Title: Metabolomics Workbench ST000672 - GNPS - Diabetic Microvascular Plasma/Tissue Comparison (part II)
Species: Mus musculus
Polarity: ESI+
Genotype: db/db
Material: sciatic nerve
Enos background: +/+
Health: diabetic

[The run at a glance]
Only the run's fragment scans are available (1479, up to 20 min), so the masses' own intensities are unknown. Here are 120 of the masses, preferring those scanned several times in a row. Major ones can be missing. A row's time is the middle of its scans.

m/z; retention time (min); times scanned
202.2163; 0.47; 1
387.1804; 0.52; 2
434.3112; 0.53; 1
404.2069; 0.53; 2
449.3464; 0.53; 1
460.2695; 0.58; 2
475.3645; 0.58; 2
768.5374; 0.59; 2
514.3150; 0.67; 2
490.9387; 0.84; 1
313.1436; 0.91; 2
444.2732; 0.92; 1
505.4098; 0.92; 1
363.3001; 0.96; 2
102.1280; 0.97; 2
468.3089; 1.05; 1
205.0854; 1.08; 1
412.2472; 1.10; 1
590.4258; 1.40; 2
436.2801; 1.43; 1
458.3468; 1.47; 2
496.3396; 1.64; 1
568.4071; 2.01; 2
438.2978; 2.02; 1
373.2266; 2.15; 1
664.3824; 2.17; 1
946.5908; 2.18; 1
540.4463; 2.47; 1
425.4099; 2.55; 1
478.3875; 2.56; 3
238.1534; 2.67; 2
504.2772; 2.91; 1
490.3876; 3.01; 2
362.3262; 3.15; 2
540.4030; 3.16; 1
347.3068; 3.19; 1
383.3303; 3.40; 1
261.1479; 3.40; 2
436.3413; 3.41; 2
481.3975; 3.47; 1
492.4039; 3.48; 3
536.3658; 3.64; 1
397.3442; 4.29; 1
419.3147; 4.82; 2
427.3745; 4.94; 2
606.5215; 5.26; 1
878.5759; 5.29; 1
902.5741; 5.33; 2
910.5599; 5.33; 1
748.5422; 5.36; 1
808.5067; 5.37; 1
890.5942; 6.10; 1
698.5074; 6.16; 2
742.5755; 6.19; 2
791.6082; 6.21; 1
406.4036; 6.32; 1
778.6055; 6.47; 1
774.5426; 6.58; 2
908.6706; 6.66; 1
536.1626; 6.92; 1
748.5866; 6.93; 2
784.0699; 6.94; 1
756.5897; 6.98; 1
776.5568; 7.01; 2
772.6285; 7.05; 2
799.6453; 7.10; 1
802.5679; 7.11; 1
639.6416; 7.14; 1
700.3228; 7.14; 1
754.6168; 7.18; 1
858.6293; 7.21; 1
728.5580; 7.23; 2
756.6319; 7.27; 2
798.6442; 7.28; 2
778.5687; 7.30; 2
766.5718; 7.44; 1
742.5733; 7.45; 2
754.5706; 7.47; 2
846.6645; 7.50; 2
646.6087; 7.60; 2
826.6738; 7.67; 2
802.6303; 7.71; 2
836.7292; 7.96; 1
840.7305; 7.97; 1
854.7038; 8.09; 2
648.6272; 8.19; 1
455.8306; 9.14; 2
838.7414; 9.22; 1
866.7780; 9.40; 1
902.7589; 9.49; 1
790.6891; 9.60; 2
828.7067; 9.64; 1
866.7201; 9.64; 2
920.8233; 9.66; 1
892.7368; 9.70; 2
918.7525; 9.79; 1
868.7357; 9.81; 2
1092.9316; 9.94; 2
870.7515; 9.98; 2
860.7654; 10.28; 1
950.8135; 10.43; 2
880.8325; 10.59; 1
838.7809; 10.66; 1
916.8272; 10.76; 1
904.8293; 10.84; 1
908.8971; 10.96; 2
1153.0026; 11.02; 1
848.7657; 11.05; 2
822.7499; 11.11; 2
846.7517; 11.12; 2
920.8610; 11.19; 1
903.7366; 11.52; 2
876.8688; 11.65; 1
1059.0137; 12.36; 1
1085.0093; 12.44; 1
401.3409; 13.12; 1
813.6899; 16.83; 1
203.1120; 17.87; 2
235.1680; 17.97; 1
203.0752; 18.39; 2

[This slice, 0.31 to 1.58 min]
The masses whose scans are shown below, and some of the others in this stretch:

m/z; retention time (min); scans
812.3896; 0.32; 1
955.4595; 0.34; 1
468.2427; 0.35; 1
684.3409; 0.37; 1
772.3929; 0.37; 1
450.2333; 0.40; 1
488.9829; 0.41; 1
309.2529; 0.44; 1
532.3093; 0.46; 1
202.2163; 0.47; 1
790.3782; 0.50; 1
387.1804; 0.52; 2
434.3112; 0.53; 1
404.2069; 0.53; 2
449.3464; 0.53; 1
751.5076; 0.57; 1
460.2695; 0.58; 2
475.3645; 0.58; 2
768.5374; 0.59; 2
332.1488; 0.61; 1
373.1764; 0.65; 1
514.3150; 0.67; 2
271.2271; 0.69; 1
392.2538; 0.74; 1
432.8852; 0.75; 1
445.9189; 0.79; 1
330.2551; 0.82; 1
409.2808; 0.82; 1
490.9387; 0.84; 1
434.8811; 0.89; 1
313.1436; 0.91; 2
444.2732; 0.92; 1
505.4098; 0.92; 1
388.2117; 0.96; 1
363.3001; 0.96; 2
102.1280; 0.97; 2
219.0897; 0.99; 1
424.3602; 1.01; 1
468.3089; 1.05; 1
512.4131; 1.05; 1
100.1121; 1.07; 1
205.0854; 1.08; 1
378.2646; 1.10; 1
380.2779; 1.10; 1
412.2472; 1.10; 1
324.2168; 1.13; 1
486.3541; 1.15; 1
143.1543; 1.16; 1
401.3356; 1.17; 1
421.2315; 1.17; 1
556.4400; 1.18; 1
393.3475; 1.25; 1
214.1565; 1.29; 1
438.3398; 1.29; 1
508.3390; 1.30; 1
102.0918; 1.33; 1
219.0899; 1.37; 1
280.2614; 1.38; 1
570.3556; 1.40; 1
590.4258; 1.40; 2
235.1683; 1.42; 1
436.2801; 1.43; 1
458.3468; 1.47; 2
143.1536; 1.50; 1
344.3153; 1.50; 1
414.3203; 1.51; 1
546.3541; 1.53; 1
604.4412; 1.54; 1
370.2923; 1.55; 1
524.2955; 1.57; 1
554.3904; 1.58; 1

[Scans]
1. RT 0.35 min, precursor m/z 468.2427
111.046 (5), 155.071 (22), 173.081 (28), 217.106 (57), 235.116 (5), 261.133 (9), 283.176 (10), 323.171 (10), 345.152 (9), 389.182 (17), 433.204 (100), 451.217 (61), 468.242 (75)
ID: Likely formula C20H34O11 ([M+NH4]+, ion C20H38NO11+). Estimated probability 0.92. Class: Carboxylic acids and derivatives.
Candidates for C20H34O11 [M+NH4]+, with the chance of each:
  O=C(O)CCCCC(=O)OCCOCCOC(=O)CCCCC(=O)OCCOCCO (in silico) (0.11)
  not listed (0.89)

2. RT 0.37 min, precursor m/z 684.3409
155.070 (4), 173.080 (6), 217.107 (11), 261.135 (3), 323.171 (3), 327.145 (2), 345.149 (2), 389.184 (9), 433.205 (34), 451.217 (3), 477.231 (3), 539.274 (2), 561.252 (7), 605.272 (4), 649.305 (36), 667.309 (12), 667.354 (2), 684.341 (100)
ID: Assigned ions: 649.305 C30H49O15+, 433.205 C20H33O10+, 323.171 C14H27O8+, 217.107 C10H17O5+, 173.080 C8H13O4+, 155.070 C8H11O3+. Likely formula C30H50O16 ([M+NH4]+, ion C30H54NO16+). Estimated probability 0.96. Class: Carboxylic acids and derivatives.
Candidates for C30H50O16 [M+NH4]+, with the chance of each:
  O=C(O)CCCCC(=O)OCCOCCOC(=O)CCCCC(=O)OCCOCCOC(=O)CCCCC(=O)OCCOCCO (in silico) (0.20)
  not listed (0.80)

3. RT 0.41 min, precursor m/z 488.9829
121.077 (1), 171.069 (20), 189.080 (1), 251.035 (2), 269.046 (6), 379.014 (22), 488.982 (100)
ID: Tentative formulas, best first: C11H15N4O12P2S+ 0.17.

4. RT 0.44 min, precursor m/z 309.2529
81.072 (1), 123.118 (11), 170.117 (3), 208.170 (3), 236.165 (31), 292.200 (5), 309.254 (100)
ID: Likely formula C18H32N2O2 ([M+H]+, ion C18H33N2O2+). Estimated probability 0.96.

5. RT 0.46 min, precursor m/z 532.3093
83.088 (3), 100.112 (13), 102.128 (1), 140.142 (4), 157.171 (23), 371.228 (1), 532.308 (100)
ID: Fragments with one fitting formula: 157.171 C9H21N2+, 102.128 C6H16N+, 100.112 C6H14N+.

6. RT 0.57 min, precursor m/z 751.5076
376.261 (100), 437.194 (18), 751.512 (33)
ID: Tentatively CC(C)(C)C(=O)Nc1cc(NC(=O)C(C)(C)C)cc(NC(=O)C(C)(C)C)c1 (C21H33N3O3, [2M+H]+). This ion alone may not settle the call. Estimated probability 0.52.

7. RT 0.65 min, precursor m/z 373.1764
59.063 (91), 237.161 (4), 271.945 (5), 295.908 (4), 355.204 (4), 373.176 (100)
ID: Ion formula probably C20H25N2O5+. This ion alone may not settle the call.

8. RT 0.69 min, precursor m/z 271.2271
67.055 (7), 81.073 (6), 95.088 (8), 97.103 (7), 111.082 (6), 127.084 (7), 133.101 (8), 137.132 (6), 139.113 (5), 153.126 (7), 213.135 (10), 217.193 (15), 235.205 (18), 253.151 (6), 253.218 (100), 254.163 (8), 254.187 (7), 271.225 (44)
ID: Likely formula C16H30O3 ([M+H]+, ion C16H31O3+). Estimated probability 0.90.
Candidates for C16H30O3 [M+H]+, with the chance of each:
  8-Oxohexadecanoic acid, CCCCCCCCC(=O)CCCCCCC(=O)O (0.08)
  4-keto palmitic acid, CCCCCCCCCCCCC(=O)CCC(=O)O (0.05)
  9-Oxohexadecanoic acid, CCCCCCCC(=O)CCCCCCCC(=O)O (0.03)
  not listed (0.84)

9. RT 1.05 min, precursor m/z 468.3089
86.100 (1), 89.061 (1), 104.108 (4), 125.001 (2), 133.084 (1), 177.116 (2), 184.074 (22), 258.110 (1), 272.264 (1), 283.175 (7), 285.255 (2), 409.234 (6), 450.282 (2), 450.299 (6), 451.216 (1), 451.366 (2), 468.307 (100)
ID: The precursor loses H2O (water) to 450.299. Marker ions: 184.074 phosphocholine head group. [M+H]+ of C22H46NO7P. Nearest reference: LPC 14:0; the fit is partial.

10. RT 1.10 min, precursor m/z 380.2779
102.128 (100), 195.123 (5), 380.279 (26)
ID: Fragments with one fitting formula: 102.128 C6H16N+. Tentative formulas, best first: C22H38NO4+ 0.45.

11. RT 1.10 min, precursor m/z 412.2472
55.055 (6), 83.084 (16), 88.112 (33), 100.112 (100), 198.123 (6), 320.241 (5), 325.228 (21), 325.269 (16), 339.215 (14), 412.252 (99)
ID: Fragments with one fitting formula: 100.112 C6H14N+, 88.112 C5H14N+, 55.055 C4H7+.

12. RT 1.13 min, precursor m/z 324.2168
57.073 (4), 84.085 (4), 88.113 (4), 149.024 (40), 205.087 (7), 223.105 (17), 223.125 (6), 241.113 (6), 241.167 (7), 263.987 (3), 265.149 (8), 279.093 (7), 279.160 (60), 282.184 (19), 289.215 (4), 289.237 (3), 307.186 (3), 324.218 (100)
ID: Precursor loses C2H7N to 279.160. Ion formula C18H30NO4+; adduct and structure open. A better scan would help confirm this. Estimated probability 0.96.

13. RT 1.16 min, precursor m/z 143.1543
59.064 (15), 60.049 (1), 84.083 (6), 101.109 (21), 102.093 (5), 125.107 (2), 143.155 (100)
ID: Ion formula probably C8H19N2+. This spectrum alone may not be enough to confirm it.

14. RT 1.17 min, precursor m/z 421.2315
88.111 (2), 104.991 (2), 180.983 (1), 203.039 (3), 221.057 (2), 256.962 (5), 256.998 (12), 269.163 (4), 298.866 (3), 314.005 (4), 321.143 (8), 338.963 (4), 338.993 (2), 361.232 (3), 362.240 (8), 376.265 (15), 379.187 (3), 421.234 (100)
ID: Precursor loses C3H6 to 379.187. Ion formula probably C18H39NaO7P+.

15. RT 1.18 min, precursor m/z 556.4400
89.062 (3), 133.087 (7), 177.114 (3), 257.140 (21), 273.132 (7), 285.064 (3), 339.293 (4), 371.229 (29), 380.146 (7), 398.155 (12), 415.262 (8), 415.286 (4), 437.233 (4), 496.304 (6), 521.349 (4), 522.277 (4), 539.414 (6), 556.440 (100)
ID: Precursor loses NH3 to 539.414. Likely formula C28H58O9 ([M+NH4]+, ion C28H62NO9+). Estimated probability 0.89. Class: Organooxygen compounds.
Candidates for C28H58O9 [M+NH4]+, with the chance of each:
  Octaethylene glycol monododecyl ether, CCCCCCCCCCCCOCCOCCOCCOCCOCCOCCOCCOCCO (0.47)
  not listed (0.53)

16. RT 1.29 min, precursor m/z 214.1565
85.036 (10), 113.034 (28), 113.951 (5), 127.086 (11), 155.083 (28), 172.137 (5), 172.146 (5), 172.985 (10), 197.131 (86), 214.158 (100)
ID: Precursor loses NH3 to 197.131.

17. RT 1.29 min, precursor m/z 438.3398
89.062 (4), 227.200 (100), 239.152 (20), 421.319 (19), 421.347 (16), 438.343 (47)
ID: Tentative formulas, best first: C22H48NO7+ 0.36.

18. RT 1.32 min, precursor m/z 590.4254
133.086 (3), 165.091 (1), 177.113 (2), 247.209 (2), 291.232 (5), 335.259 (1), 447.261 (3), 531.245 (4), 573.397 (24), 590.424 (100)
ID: Likely formula C31H56O9 ([M+NH4]+, ion C31H60NO9+). Estimated probability 0.94. Class: Phenol ethers.
Candidates for C31H56O9 [M+NH4]+, with the chance of each:
  CCCCCCCCCc1ccc(OCCOCCOCCOCCOCCOCCOCCOCCO)cc1 (0.43)
  CCCCCCC(C)(C)c1ccc(OCCOCCOCCOCCOCCOCCOCCOCCO)cc1 (0.11)
  CCCCC(CCCC)c1ccc(OCCOCCOCCOCCOCCOCCOCCOCCO)cc1 (0.04)
  CCC(C)CCC(CC)c1ccc(OCCOCCOCCOCCOCCOCCOCCOCCO)cc1 (0.04)
  not listed (0.38)

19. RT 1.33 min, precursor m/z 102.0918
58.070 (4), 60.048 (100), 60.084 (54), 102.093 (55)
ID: Ion formula probably C5H12NO+.

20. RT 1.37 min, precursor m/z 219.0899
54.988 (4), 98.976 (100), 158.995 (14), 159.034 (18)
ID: Likely metal adduct ion. Estimated probability 0.71.

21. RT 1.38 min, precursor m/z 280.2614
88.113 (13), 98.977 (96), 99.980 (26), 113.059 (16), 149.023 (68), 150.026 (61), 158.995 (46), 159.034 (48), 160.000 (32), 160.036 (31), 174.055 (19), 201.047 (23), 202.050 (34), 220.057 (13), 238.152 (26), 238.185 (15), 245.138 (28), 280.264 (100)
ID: Ion formula probably C18H34NO+. Much of the strong signal is not assigned to this ion.

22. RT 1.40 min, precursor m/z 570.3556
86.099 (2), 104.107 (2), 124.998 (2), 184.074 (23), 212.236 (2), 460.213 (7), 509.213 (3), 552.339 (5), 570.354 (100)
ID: Fragment formulas: 212.236 C14H30N+, 184.074 C5H15NO4P+, 104.107 C5H14NO+. Fragments are those of a lysophosphatidylcholine. Mass fits LPC 22:5, C30H52NO7P, as [M+H]+. Double-bond position and branching are not determined.

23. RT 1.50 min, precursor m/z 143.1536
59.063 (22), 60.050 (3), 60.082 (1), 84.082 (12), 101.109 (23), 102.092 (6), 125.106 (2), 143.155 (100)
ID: Precursor loses C3H9N to 84.082. Ion formula probably C8H19N2+. This ion alone may not settle the call.

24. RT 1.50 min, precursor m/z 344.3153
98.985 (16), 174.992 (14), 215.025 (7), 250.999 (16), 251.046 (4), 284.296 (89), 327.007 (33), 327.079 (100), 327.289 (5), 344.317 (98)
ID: Precursor loses C2H4O2 to 284.296. Fragment formulas: 327.289 C20H39O3+, 284.296 C18H38NO+. Likely formula C20H41NO3 ([M+H]+, ion C20H42NO3+).

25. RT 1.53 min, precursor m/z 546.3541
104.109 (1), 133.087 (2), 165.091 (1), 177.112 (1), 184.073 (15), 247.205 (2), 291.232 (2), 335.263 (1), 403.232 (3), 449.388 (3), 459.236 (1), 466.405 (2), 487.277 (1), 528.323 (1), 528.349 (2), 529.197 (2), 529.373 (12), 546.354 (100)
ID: Assigned ions: 528.349 C28H51NO6P+, 291.232 C19H31O2+, 247.205 C17H27O+, 184.073 C5H15NO4P+, 165.091 C10H13O2+. Likely formula C28H52NO7P ([M+H]+, ion C28H53NO7P+). Estimated probability 0.85. Class: Glycerophospholipids.

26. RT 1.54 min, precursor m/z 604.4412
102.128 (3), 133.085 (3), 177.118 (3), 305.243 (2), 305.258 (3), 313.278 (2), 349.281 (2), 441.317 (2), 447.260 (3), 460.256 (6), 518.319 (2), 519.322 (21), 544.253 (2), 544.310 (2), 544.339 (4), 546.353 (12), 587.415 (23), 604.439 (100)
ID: Precursor loses NH3 to 587.415. Fragments with one fitting formula: 102.128 C6H16N+.

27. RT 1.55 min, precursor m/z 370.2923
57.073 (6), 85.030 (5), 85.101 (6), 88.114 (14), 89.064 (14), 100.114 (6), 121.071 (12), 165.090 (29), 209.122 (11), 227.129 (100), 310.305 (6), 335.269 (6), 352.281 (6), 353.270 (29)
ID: Likely formula C21H36O4 ([M+NH4]+, ion C21H40NO4+). A better scan would help confirm this. Estimated probability 0.83.
Candidates for C21H36O4 [M+NH4]+, with the chance of each:
  CCCCCCC(C)(C)c1ccc(OCCOCCOCCO)cc1 (0.24)
  not listed (0.76)

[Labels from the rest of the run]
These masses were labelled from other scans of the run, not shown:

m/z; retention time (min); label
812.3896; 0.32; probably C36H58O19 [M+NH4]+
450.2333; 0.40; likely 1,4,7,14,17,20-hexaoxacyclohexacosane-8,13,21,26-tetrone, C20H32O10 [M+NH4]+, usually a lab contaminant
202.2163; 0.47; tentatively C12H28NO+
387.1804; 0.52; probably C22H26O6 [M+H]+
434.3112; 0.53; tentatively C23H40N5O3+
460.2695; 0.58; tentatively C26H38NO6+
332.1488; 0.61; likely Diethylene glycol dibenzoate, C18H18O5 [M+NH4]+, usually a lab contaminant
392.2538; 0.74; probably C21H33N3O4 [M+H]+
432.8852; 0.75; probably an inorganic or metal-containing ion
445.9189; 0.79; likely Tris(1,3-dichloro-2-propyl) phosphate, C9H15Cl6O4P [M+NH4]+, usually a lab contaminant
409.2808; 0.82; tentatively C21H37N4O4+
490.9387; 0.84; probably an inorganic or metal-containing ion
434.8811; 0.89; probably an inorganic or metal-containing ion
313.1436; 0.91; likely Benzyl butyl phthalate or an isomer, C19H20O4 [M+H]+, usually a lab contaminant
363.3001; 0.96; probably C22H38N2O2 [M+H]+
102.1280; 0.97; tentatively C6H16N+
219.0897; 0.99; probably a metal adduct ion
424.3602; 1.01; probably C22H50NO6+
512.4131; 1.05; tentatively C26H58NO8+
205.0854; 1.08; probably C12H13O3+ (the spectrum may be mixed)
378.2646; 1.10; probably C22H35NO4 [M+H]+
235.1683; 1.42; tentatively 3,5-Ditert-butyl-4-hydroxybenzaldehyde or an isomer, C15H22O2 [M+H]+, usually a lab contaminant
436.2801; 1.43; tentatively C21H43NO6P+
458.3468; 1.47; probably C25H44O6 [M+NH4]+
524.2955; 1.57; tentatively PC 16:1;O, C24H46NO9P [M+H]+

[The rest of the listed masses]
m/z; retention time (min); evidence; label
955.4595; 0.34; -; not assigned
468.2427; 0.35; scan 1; probably C20H34O11 [M+NH4]+
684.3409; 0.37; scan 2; probably C30H50O16 [M+NH4]+
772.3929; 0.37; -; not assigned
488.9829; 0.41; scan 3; not assigned
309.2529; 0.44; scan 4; probably C18H32N2O2 [M+H]+
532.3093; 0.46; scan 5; not assigned
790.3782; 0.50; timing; probably [2M+NH4]+ of the molecule that gives 387.1804 (C22H26O6)
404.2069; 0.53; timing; probably [M+NH4]+ of the molecule that gives 387.1804 (C22H26O6)
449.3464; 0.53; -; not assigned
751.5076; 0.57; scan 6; tentatively CC(C)(C)C(=O)Nc1cc(NC(=O)C(C)(C)C)cc(NC(=O)C(C)(C)C)c1, C21H33N3O3 [2M+H]+, usually a lab contaminant
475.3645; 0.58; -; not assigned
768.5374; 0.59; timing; probably [2M+NH4]+ of the molecule that gives 751.5076 (C21H33N3O3), usually a lab contaminant
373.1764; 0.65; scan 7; tentatively C20H25N2O5+
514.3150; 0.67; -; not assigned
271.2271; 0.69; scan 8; probably C16H30O3 [M+H]+
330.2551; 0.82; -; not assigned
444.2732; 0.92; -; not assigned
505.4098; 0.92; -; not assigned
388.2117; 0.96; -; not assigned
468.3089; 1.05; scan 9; tentatively LPC 14:0 or an isomer, C22H46NO7P [M+H]+
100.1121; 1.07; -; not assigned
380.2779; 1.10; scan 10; not assigned
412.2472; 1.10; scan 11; not assigned
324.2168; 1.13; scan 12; probably C18H30NO4+
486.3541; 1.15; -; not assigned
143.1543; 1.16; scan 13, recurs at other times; tentatively C8H19N2+ (perhaps background, or a peak's tail)
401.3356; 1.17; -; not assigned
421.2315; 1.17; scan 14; tentatively C18H39NaO7P+
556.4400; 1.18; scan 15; probably C28H58O9 [M+NH4]+
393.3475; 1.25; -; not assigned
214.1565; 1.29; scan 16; not assigned
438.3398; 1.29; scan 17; not assigned
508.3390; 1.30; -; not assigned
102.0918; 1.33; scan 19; tentatively C5H12NO+
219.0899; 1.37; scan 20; probably a metal adduct ion
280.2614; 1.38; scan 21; tentatively C18H34NO+ (the spectrum may be mixed)
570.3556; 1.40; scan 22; LPC 22:5, C30H52NO7P [M+H]+
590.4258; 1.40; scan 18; probably C31H56O9 [M+NH4]+
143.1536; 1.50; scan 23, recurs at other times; tentatively C8H19N2+ (perhaps background, or a peak's tail)
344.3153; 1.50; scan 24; probably C20H41NO3 [M+H]+
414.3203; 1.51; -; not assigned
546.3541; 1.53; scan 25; probably C28H52NO7P [M+H]+
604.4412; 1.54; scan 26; not assigned
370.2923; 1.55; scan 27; probably C21H36O4 [M+NH4]+
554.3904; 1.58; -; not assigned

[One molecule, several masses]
- At 0.52 min, 3 masses probably come from one molecule, C22H26O6: 387.1804 [M+H]+, 404.2069 [M+NH4]+ and 790.3782 [2M+NH4]+.
- At 0.57 min, 2 masses probably come from one molecule, tentatively CC(C)(C)C(=O)Nc1cc(NC(=O)C(C)(C)C)cc(NC(=O)C(C)(C)C)c1 (C21H33N3O3), usually a lab contaminant: 751.5076 [2M+H]+ and 768.5374 [2M+NH4]+.